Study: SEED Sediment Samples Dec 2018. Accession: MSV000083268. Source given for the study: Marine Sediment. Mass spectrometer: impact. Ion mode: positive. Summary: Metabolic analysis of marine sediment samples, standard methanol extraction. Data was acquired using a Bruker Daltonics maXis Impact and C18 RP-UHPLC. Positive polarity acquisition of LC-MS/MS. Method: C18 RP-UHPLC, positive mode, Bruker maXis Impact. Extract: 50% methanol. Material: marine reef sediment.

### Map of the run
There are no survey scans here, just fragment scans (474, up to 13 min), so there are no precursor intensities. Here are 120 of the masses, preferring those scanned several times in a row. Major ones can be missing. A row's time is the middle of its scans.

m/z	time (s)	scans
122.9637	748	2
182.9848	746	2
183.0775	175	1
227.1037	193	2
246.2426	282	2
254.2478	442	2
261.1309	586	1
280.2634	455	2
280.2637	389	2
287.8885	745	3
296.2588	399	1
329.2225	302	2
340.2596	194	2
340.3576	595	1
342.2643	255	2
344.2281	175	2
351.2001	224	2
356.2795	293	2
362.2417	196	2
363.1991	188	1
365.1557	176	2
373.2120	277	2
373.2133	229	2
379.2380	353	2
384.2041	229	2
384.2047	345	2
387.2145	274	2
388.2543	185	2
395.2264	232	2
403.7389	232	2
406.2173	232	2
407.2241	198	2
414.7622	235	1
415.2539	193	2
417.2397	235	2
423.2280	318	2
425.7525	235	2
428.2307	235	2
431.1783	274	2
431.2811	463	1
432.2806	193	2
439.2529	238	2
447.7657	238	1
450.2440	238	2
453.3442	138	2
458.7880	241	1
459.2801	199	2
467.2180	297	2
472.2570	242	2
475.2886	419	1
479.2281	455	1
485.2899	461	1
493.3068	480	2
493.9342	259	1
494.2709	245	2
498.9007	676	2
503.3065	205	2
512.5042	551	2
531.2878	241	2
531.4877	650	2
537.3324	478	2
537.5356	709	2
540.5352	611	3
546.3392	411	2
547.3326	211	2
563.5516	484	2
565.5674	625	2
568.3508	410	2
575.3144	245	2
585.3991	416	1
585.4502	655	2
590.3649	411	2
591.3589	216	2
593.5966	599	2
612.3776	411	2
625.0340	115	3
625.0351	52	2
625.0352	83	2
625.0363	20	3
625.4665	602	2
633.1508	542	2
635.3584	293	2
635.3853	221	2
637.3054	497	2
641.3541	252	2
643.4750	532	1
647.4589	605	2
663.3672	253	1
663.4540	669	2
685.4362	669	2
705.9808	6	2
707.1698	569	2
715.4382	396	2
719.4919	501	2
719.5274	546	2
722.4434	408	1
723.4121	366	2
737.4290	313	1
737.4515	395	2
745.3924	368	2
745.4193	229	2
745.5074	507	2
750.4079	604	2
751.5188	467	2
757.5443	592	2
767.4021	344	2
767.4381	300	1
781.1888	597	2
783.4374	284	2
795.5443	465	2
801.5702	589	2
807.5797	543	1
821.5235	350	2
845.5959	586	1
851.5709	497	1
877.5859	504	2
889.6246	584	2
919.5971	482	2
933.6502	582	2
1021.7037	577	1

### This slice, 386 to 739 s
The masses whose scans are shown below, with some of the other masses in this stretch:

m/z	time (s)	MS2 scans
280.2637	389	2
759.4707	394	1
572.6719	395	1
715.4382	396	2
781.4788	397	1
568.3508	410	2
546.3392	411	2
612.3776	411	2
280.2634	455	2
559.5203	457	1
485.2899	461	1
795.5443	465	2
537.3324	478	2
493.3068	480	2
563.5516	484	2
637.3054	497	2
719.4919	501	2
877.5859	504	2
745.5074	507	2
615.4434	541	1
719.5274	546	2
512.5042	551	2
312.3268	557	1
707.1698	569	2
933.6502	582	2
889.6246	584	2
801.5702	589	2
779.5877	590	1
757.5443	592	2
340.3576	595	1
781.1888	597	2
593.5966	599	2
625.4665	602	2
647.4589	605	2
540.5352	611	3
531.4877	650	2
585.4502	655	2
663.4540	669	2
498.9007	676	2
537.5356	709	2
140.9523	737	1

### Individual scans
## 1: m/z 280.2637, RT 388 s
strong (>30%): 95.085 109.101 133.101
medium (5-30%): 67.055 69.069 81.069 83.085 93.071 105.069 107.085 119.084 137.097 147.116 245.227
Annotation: The ion is C18H34NO+. Class: Fatty Acyls.
Peaks:
245.227 C18H29+
147.116 C11H15+
133.101 C10H13+
109.101 C8H13+
107.085 C8H11+
105.069 C8H9+
95.085 C7H11+
83.085 C6H11+
81.069 C6H9+
69.069 C5H9+

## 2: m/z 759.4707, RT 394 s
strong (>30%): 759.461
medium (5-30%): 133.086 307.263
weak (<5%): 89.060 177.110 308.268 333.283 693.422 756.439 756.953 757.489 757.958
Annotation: Fragments with one fitting formula: 133.086 C6H13O3+, 89.060 C4H9O2+. Possible markers: 133.086 (polyethylene glycol unit), 89.060 (polyethylene glycol unit). Formula: undetermined. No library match.

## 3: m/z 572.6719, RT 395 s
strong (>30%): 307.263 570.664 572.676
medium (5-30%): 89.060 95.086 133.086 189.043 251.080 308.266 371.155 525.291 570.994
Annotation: Fragments with one fitting formula: 133.086 C6H13O3+, 95.086 C7H11+, 89.060 C4H9O2+. Possible markers: 133.086 (polyethylene glycol unit), 89.060 (polyethylene glycol unit). Formula: undetermined. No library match.

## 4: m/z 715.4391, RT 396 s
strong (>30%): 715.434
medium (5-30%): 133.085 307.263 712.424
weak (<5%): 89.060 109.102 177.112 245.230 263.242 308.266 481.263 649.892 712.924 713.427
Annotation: Fragments with one fitting formula: 109.102 C8H13+, 89.060 C4H9O2+. Possible markers: 89.060 (polyethylene glycol unit). Formula: undetermined. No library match.

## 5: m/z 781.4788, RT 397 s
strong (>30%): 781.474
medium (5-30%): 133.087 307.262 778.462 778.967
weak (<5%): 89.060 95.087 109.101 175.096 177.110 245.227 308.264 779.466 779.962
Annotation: Fragments with one fitting formula: 109.101 C8H13+, 89.060 C4H9O2+. Formula: undetermined. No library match.

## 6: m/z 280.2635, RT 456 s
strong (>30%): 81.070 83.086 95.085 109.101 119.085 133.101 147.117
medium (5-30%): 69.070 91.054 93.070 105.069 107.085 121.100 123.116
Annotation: A weak lead: FA 18:2 amide, C18H33NO, [M+H]+.
Peaks:
147.117 C11H15+
133.101 C10H13+
123.116 C9H15+
121.100 C9H13+
119.085 C9H11+
109.101 C8H13+
107.085 C8H11+
105.069 C8H9+
95.085 C7H11+
93.070 C7H9+
91.054 C7H7+
83.086 C6H11+
81.070 C6H9+
69.070 C5H9+

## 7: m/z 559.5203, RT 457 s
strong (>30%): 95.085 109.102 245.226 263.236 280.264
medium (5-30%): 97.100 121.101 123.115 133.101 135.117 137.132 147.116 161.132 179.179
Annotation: Elutes with scan 6, and together they fit one molecule, C18H33NO, as [M+H]+ there and [2M+H]+ here. So this ion is probably C36H67N2O2+.
Peaks:
280.264 C18H34NO+
263.236 C18H31O+
245.226 C18H29+
179.179 C13H23+
161.132 C12H17+
147.116 C11H15+
137.132 C10H17+
135.117 C10H15+
133.101 C10H13+
121.101 C9H13+
109.102 C8H13+
97.100 C7H13+
95.085 C7H11+

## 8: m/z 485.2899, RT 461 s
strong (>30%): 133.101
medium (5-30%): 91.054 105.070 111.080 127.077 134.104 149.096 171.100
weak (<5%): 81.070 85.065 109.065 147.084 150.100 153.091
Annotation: C29H40O6, [M+H]+: CCCc1ccc(C2OC(C(O)CO)C3OC(c4ccc(CCC)cc4)OC(CCC)C3O2)cc1 or an isomer (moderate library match). Compound class: Benzenoids / Benzene and substituted derivatives.
Peaks:
153.091 C9H13O2+
149.096 C10H13O+
133.101 C10H13+
111.080 C7H11O+
105.070 C8H9+
91.054 C7H7+

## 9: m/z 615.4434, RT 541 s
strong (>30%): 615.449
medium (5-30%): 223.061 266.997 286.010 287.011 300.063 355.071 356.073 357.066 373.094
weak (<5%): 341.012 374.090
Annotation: Likely siloxane background ion.

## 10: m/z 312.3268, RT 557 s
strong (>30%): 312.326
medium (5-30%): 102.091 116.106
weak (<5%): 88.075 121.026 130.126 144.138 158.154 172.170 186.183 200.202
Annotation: Likely formula C20H41NO ([M+H]+, ion C20H42NO+). Class: Fatty Acyls.
Peaks:
312.326 precursor
172.170 C10H22NO+
158.154 C9H20NO+
144.138 C8H18NO+
116.106 C6H14NO+
102.091 C5H12NO+
88.075 C4H10NO+

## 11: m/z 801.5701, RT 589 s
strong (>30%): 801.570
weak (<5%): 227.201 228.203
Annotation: Tentatively CCCCCCCCCCCC(=O)OCCOCCOCCOCCOCCOCCOCCOCCOCCOC(=O)CCCCCCCCCCC or a related isomer (C42H82O12, [M+Na]+). Class: Glycerolipids. Another ion of the same compound would help confirm this.
Peaks:
801.570 precursor
227.201 C14H27O2+

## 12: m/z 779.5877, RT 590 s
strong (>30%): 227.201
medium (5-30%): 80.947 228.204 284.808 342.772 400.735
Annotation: Elutes with scan 11, and together they fit one molecule, C42H82O12, as [M+Na]+ there and [M+H]+ here. The ion is then C42H83O12+.

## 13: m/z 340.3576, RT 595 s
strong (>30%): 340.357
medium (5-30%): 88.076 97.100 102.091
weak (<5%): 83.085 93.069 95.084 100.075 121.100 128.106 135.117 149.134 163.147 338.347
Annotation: Likely formula C22H45NO ([M+H]+, ion C22H46NO+).
Possible structures for C22H45NO [M+H]+ (probability):
Docosanamide, CCCCCCCCCCCCCCCCCCCCCC(N)=O (0.44)
something else (0.56)
Peaks:
340.357 precursor
163.147 C12H19+
135.117 C10H15+
128.106 C7H14NO+
121.100 C9H13+
102.091 C5H12NO+
100.075 C5H10NO+
97.100 C7H13+
93.069 C7H9+
88.076 C4H10NO+
83.085 C6H11+

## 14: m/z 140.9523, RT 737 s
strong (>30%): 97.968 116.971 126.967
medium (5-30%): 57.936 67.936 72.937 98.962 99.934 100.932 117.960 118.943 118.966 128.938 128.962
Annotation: Likely inorganic or metal-containing ion.

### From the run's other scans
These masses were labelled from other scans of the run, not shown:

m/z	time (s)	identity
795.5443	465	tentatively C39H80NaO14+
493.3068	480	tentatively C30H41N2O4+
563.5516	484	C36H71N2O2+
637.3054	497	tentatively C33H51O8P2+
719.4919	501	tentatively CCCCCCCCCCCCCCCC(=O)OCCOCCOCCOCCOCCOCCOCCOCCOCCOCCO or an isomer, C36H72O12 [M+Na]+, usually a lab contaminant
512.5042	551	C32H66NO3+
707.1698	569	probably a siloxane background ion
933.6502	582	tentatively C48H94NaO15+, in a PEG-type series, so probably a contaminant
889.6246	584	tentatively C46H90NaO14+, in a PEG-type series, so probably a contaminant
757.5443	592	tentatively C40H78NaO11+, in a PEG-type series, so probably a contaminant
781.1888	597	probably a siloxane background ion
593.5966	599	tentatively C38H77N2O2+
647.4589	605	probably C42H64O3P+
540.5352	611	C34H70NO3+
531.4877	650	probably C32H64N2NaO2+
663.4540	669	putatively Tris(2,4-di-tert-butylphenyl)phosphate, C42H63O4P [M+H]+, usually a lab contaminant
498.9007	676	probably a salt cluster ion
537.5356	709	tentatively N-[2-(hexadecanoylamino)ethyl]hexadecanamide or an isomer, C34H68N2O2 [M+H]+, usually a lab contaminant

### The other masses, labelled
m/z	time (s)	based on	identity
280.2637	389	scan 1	C18H34NO+
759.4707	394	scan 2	no label
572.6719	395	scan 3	no label
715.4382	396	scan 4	no label
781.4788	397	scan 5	no label
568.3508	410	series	likely an ethoxylated polymer, one of a series with steps of C2H4O
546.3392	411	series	likely an ethoxylated polymer, one of a series with steps of C2H4O
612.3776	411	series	likely an ethoxylated polymer, one of a series with steps of C2H4O
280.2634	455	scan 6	tentatively FA 18:2 amide, C18H33NO [M+H]+
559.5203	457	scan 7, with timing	probably [2M+H]+ of the molecule that gives 280.2634 (tentatively FA 18:2 amide)
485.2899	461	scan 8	tentatively CCCc1ccc(C2OC(C(O)CO)C3OC(c4ccc(CCC)cc4)OC(CCC)C3O2)cc1 or an isomer, C29H40O6 [M+H]+
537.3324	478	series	likely an ethoxylated polymer, one of a series with steps of C2H4O
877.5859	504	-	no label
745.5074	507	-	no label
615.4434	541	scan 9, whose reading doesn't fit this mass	no label
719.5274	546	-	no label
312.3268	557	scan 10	probably C20H41NO [M+H]+
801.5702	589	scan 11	tentatively CCCCCCCCCCCC(=O)OCCOCCOCCOCCOCCOCCOCCOCCOCCOC(=O)CCCCCCCCCCC or an isomer, C42H82O12 [M+Na]+, usually a lab contaminant
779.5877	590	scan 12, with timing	probably [M+H]+ of the molecule that gives 801.5702 (C42H82O12), usually a lab contaminant
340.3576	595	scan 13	probably C22H45NO [M+H]+
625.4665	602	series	likely an ethoxylated polymer, one of a series with steps of C2H4O
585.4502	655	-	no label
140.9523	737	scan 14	probably an inorganic or metal-containing ion

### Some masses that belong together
- At 455 s, 2 masses probably come from one molecule, tentatively FA 18:2 amide (C18H33NO): 280.2634 [M+H]+ and 559.5203 [2M+H]+.
- At 589 s, 2 masses probably come from one molecule, tentatively CCCCCCCCCCCC(=O)OCCOCCOCCOCCOCCOCCOCCOCCOCCOC(=O)CCCCCCCCCCC or an isomer (C42H82O12), usually a lab contaminant: 801.5702 [M+Na]+ and 779.5877 [M+H]+.